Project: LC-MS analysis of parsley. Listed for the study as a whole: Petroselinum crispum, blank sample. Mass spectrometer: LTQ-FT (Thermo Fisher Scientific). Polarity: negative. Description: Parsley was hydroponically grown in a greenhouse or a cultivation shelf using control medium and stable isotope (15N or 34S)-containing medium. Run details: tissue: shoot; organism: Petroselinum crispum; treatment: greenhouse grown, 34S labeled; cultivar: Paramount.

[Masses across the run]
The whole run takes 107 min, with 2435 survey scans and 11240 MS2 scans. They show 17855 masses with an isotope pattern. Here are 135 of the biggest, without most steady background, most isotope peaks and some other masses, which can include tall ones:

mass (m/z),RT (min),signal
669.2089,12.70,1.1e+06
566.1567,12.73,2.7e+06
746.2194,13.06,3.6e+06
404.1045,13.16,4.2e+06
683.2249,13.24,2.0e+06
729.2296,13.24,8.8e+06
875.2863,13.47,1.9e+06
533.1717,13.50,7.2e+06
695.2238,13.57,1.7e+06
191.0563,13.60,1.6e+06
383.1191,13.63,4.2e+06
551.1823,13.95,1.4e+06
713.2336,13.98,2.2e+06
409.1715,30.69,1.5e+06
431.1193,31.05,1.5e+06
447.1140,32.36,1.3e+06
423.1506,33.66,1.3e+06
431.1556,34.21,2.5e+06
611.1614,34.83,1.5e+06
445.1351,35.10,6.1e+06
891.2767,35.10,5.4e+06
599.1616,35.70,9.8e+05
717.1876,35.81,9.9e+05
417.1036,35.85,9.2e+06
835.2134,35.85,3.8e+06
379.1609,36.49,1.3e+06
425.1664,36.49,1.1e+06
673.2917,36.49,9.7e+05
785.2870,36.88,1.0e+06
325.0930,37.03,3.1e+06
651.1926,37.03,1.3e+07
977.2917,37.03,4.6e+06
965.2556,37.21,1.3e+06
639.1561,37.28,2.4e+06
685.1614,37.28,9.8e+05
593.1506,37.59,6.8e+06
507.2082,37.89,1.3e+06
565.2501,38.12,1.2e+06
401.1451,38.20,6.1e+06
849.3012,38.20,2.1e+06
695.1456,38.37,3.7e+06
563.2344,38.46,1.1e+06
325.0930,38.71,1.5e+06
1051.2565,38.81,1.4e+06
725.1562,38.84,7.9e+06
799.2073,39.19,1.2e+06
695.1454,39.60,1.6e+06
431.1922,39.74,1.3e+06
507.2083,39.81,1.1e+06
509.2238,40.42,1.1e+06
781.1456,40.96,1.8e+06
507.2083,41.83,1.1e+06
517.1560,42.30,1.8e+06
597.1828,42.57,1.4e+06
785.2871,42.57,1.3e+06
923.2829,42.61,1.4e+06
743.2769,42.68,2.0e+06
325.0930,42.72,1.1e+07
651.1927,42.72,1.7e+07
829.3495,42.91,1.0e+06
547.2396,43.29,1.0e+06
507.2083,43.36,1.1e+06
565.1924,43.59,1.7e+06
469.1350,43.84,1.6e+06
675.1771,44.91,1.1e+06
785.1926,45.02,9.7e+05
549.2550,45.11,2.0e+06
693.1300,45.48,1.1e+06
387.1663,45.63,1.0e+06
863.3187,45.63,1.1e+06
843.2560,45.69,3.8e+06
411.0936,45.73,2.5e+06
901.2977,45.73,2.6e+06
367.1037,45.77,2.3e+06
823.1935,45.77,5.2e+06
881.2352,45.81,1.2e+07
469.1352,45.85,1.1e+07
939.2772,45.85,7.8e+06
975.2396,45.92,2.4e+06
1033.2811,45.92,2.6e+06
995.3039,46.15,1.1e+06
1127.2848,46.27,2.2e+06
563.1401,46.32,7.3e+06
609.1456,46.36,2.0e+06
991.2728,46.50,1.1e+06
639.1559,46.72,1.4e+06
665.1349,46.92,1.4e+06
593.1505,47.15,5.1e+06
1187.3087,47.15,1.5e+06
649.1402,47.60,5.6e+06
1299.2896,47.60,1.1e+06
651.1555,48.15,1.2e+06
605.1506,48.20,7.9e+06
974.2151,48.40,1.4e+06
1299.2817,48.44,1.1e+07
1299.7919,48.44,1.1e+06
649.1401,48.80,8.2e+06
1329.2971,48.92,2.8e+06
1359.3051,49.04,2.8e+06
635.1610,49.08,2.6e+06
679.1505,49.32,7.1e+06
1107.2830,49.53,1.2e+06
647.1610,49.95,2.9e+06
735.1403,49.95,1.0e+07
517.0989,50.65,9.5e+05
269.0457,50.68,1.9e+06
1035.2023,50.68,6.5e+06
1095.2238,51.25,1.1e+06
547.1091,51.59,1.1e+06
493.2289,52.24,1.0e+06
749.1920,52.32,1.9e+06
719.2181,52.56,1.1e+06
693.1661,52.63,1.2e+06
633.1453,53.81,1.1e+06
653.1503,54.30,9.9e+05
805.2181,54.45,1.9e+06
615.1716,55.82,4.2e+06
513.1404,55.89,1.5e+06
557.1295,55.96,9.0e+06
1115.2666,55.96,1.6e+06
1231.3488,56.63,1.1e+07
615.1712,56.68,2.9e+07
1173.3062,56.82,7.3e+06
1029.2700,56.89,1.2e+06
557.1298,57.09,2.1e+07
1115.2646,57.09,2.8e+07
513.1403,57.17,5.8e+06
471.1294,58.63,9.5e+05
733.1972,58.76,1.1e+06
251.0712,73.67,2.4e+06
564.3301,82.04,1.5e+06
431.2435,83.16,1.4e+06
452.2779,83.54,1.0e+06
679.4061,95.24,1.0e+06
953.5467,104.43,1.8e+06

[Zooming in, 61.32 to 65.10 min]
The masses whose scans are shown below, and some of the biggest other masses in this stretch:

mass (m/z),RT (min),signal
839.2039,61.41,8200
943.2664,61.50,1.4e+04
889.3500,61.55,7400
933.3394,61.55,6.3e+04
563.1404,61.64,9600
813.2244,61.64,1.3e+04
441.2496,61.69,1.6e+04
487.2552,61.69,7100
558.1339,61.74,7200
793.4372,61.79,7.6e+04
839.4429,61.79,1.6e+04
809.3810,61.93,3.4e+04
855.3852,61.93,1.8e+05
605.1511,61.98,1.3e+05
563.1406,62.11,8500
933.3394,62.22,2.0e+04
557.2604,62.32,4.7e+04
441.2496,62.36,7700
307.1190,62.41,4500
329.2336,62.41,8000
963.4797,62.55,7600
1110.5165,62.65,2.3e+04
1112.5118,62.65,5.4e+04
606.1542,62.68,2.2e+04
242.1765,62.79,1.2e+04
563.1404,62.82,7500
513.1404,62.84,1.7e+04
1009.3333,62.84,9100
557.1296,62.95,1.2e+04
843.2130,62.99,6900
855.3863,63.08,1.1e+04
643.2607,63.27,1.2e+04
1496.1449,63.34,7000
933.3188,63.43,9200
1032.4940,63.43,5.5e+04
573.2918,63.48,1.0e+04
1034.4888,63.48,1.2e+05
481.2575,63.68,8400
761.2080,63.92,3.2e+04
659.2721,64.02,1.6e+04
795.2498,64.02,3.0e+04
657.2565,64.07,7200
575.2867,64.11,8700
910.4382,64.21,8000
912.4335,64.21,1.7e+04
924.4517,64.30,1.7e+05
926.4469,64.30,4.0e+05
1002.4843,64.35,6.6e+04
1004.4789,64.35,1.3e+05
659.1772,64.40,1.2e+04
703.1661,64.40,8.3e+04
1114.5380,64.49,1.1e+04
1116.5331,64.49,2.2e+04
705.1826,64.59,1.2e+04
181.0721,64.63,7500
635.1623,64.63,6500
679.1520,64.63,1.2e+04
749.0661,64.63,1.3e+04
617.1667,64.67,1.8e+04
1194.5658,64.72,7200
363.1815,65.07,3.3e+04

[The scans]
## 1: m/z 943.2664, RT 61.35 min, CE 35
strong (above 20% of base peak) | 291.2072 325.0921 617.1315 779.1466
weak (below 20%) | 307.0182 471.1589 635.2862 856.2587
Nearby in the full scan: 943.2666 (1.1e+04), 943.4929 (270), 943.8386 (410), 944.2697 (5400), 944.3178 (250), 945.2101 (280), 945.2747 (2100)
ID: Best ion formula, uncertain: C48H47O20-.
Peak assignments:
  325.0921 = C15H17O8-
  617.1315 = C32H25O13-
  779.1466 = C37H31O19-

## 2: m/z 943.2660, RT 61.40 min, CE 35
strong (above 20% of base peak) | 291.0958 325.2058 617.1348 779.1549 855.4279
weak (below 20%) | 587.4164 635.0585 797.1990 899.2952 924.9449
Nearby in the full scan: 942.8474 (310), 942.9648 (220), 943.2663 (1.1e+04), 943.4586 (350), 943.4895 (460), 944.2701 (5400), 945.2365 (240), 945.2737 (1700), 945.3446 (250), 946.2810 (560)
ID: Best ion formula, uncertain: C48H47O20-. A better scan would help confirm this.

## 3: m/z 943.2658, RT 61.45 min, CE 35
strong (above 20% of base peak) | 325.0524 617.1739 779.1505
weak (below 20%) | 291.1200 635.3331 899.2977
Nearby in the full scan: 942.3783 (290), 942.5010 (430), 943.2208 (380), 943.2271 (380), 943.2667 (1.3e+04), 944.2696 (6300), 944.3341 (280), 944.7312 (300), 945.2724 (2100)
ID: Best ion formula, uncertain: C48H47O20-.

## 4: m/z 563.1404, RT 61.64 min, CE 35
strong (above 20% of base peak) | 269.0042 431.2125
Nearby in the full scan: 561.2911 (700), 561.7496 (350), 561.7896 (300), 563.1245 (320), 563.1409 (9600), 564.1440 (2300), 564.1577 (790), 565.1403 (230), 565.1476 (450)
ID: Best ion formula, uncertain: C26H27O14-. This ion alone may not settle the call. Much of the strong signal is not assigned to this ion.

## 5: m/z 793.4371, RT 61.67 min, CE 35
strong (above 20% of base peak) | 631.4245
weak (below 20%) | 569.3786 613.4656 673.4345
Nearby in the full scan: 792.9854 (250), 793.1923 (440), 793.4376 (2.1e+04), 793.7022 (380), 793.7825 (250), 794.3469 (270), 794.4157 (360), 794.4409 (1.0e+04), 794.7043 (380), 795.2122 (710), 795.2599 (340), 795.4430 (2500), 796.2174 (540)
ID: Best ion formula, uncertain: C42H65O14-. A better scan would help confirm this.
Peak assignments:
  631.4245 = C37H59O8-
  673.4345 = C39H61O9-

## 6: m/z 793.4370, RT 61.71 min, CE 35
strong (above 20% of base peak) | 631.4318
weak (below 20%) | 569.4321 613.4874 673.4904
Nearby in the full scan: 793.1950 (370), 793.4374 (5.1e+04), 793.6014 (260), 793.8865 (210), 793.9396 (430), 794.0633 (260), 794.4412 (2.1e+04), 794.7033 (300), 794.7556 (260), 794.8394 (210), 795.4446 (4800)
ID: The ion is C42H65O14-. A better scan would help confirm this.

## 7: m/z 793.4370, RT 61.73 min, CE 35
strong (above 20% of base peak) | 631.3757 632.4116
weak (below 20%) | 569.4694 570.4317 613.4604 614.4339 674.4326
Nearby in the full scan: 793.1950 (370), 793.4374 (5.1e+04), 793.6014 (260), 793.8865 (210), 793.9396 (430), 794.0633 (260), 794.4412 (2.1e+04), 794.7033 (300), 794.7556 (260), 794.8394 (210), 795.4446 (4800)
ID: Tentatively Wedelin, CC1(C)CCC2(C(=O)OC3OC(CO)C(O)C(O)C3O)CCC3(C)C(=CCC4C5(C)CCC(OC6OC(C(=O)O)C(O)C(O)C6O)C(C)(C)C5CCC43C)C2C1 or a related isomer (C42H66O14, [M-H]-). Class: Prenol lipids. A better scan would help confirm this.
Peak assignments:
  570.4317 = C36H58O5-•
  632.4116 = C33H60O11-•
Chance of each structure for C42H66O14 [M-H]-:
  14% Wedelin, CC1(C)CCC2(C(=O)OC3OC(CO)C(O)C(O)C3O)CCC3(C)C(=CCC4C5(C)CCC(OC6OC(C(=O)O)C(O)C(O)C6O)C(C)(C)C5CCC43C)C2C1
  86% not listed

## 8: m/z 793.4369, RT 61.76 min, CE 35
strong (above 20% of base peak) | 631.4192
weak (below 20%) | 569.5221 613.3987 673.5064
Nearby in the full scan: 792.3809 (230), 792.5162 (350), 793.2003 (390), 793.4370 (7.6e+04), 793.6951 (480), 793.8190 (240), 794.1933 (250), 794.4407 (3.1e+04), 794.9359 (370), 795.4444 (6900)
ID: Best ion formula, uncertain: C42H65O14-.
Peak assignments:
  613.3987 = C33H57O10-
  631.4192 = C37H59O8-

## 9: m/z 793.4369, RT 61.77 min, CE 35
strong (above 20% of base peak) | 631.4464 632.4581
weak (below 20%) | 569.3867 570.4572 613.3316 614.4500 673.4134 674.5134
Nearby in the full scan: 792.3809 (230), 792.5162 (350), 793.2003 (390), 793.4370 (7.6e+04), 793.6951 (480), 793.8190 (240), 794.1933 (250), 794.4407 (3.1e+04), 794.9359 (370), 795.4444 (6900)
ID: The ion is C42H65O14-. A better scan would help confirm this. Much of the strong signal is not assigned to this ion.

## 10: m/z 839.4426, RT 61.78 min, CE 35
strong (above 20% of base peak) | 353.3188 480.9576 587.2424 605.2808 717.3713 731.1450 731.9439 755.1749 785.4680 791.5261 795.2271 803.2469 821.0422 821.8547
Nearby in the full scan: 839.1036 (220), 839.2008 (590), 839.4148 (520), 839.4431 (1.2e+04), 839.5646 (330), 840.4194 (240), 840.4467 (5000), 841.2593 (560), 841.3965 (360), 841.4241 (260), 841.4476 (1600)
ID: Comes out with scan 7, and the two masses fit one molecule, C42H66O14, as [M-H]- there and [M+HCOO]- here. So this ion is probably C43H67O16-.

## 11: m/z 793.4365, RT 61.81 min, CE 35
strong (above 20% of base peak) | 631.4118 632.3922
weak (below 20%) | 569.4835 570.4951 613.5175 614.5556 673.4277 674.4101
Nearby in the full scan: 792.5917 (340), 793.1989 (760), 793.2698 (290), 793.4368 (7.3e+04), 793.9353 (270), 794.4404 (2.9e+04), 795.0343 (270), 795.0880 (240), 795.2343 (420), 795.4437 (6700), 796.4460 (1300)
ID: The ion is C42H65O14-. A better scan would help confirm this.

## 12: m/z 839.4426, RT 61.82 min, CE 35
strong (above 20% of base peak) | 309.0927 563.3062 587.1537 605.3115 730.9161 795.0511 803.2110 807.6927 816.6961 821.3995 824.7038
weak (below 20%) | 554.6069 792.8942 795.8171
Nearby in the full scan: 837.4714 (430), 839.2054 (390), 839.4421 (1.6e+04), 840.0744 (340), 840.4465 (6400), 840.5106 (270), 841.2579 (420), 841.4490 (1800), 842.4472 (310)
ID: Appears at about the same time as scan 7, and together they fit one molecule, C42H66O14, as [M-H]- there and [M+HCOO]- here. So this ion is probably C43H67O16-.

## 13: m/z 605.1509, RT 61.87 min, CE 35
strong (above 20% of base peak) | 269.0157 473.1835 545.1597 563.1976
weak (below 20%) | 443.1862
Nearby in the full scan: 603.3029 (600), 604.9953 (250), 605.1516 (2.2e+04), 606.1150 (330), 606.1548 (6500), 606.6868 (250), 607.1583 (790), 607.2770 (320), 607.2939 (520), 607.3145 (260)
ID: Best ion formula, uncertain: C28H29O15-.
Peak assignments:
  269.0157 = C7H9O11-
  473.1835 = C25H29O9-

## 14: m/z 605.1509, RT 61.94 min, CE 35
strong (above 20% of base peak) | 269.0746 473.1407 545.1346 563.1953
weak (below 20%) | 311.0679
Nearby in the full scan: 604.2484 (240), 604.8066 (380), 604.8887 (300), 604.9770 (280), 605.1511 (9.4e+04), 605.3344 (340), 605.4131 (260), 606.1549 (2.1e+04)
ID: Best ion formula, uncertain: C28H29O15-. A better scan would help confirm this. Much of the strong signal is not assigned to this ion.

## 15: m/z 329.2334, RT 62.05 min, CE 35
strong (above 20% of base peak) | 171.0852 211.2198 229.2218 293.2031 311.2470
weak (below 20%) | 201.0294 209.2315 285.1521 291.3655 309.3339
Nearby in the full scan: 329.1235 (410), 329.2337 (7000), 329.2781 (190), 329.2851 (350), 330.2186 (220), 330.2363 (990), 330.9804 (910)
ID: Best ion formula, uncertain: C18H33O5-. Much of the strong signal is not assigned to this ion.

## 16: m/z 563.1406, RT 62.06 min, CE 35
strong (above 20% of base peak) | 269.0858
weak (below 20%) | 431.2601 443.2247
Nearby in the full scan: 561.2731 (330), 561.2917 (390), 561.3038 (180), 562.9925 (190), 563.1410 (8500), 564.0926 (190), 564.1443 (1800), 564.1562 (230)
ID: Best ion formula, uncertain: C26H27O14-. A better scan would help confirm this.

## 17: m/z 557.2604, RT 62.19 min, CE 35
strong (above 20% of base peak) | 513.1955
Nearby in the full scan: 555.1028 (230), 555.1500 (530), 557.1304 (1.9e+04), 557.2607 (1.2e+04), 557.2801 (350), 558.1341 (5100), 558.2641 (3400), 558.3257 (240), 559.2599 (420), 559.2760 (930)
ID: Best ion formula, uncertain: C27H41O12-. The spectrum may be mixed.
Peak assignments:
  513.1955 = C24H33O12- (loss of C3H8)

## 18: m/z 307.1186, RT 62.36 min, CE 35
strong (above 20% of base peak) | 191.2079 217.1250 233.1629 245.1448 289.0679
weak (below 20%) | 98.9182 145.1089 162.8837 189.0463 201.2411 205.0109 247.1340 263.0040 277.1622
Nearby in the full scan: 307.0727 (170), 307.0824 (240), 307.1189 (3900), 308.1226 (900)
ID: Best ion formula, uncertain: C16H19O6-. Much of the strong signal is not assigned to this ion.

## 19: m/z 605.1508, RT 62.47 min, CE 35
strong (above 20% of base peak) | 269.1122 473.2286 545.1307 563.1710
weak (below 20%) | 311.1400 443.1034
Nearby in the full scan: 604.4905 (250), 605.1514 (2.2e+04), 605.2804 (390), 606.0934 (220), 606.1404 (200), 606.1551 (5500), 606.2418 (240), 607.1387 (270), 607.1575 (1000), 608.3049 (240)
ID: Best ion formula, uncertain: C28H29O15-. A better scan would help confirm this. Much of the strong signal is not assigned to this ion.

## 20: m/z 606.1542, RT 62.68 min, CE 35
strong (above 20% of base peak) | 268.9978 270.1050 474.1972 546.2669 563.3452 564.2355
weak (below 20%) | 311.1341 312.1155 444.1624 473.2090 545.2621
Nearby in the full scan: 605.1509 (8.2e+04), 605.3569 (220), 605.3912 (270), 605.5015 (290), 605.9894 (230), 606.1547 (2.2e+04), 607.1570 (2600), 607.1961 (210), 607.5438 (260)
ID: Best ion formula, uncertain: C28H29O15-. What was isolated is the M+1 isotope of that ion.

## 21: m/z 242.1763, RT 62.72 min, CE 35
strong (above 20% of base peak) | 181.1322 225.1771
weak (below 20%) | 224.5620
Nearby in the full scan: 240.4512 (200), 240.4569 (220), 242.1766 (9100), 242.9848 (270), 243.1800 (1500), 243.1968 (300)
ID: Best ion formula, uncertain: C13H24NO3-. A better scan would help confirm this. Much of the strong signal is not assigned to this ion.

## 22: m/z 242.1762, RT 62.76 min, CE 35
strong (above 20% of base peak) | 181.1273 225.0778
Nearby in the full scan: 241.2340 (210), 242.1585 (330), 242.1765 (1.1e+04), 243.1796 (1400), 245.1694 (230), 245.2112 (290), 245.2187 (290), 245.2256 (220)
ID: Best ion formula, uncertain: C13H24NO3-. Much of the strong signal is not assigned to this ion.

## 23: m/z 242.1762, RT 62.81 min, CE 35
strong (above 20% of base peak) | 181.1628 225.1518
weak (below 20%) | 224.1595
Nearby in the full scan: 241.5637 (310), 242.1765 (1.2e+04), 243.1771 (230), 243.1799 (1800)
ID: Best ion formula, uncertain: C13H24NO3-. A better scan would help confirm this.

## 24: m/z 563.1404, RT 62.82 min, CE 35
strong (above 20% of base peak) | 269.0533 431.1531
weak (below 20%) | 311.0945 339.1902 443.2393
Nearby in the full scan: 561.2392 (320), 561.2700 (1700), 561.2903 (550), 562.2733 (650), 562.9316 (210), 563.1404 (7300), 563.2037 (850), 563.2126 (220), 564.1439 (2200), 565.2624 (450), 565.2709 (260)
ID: The ion is C26H27O14-. A better scan would help confirm this.

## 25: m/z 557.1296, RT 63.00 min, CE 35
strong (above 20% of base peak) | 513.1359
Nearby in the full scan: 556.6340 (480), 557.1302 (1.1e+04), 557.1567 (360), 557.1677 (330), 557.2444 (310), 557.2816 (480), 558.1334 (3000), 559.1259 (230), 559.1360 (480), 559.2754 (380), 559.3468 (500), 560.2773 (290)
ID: Tentative formulas, best first: C20H30O16P-, score 0.15. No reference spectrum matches.

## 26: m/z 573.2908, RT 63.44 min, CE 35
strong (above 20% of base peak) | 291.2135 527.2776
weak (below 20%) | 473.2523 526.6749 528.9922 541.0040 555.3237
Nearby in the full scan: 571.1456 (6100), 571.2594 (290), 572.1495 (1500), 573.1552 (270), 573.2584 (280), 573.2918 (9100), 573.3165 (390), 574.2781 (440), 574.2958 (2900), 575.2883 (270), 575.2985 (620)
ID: Best ion formula, uncertain: C28H45O12-.

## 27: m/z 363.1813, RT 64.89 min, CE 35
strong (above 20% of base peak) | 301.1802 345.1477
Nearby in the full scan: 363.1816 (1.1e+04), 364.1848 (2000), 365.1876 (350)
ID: The ion is C20H27O6-.
Peak assignments:
  301.1802 = C19H25O3- (loss of CH2O3)

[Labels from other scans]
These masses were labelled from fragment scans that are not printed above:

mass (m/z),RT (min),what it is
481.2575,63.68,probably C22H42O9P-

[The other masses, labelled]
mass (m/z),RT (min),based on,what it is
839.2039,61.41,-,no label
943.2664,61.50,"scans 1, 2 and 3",tentatively C48H47O20-
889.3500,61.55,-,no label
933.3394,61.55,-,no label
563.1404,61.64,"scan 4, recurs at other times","tentatively C26H27O14- (the spectrum may be mixed) (perhaps background, or a peak's tail)"
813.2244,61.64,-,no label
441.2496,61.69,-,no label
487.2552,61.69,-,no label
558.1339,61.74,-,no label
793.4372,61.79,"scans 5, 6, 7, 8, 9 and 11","tentatively Wedelin or an isomer, C42H66O14 [M-H]-"
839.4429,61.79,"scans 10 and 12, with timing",probably [M+HCOO]- of the molecule that gives 793.4372 (tentatively Wedelin or an isomer)
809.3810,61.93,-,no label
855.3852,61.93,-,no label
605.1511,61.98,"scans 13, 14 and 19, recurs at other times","tentatively C28H29O15- (perhaps background, or a peak's tail)"
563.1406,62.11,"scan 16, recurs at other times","tentatively C26H27O14- (perhaps background, or a peak's tail)"
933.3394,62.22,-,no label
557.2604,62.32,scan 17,tentatively C27H41O12- (the spectrum may be mixed)
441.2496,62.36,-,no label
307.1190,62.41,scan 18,tentatively C16H19O6- (the spectrum may be mixed)
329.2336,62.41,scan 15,tentatively C18H33O5- (the spectrum may be mixed)
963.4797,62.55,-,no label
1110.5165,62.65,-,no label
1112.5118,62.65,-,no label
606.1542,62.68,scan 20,perhaps an isotope peak of C28H29O15-
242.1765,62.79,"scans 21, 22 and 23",tentatively C13H24NO3- (the spectrum may be mixed)
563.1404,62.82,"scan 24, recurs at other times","probably C26H27O14- (perhaps background, or a peak's tail)"
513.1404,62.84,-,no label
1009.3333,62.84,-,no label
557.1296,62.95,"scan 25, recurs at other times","no label (perhaps background, or a peak's tail)"
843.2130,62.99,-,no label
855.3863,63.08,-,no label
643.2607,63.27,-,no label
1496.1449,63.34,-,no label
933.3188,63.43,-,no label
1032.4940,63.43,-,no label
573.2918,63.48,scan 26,tentatively C28H45O12-
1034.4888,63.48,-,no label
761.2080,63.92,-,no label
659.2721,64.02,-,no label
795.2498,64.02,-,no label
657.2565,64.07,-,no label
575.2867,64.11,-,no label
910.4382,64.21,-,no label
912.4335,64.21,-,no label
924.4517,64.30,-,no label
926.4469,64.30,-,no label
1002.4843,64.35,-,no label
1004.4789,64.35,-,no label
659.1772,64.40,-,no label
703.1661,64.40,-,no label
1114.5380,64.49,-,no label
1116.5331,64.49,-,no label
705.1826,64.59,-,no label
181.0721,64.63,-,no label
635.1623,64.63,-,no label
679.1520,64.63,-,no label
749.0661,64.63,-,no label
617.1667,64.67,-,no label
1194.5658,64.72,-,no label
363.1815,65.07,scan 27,C20H27O6-

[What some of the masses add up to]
- At 61.79 min, 2 masses probably come from one molecule, tentatively Wedelin or an isomer (C42H66O14): 793.4372 [M-H]- and 839.4429 [M+HCOO]-.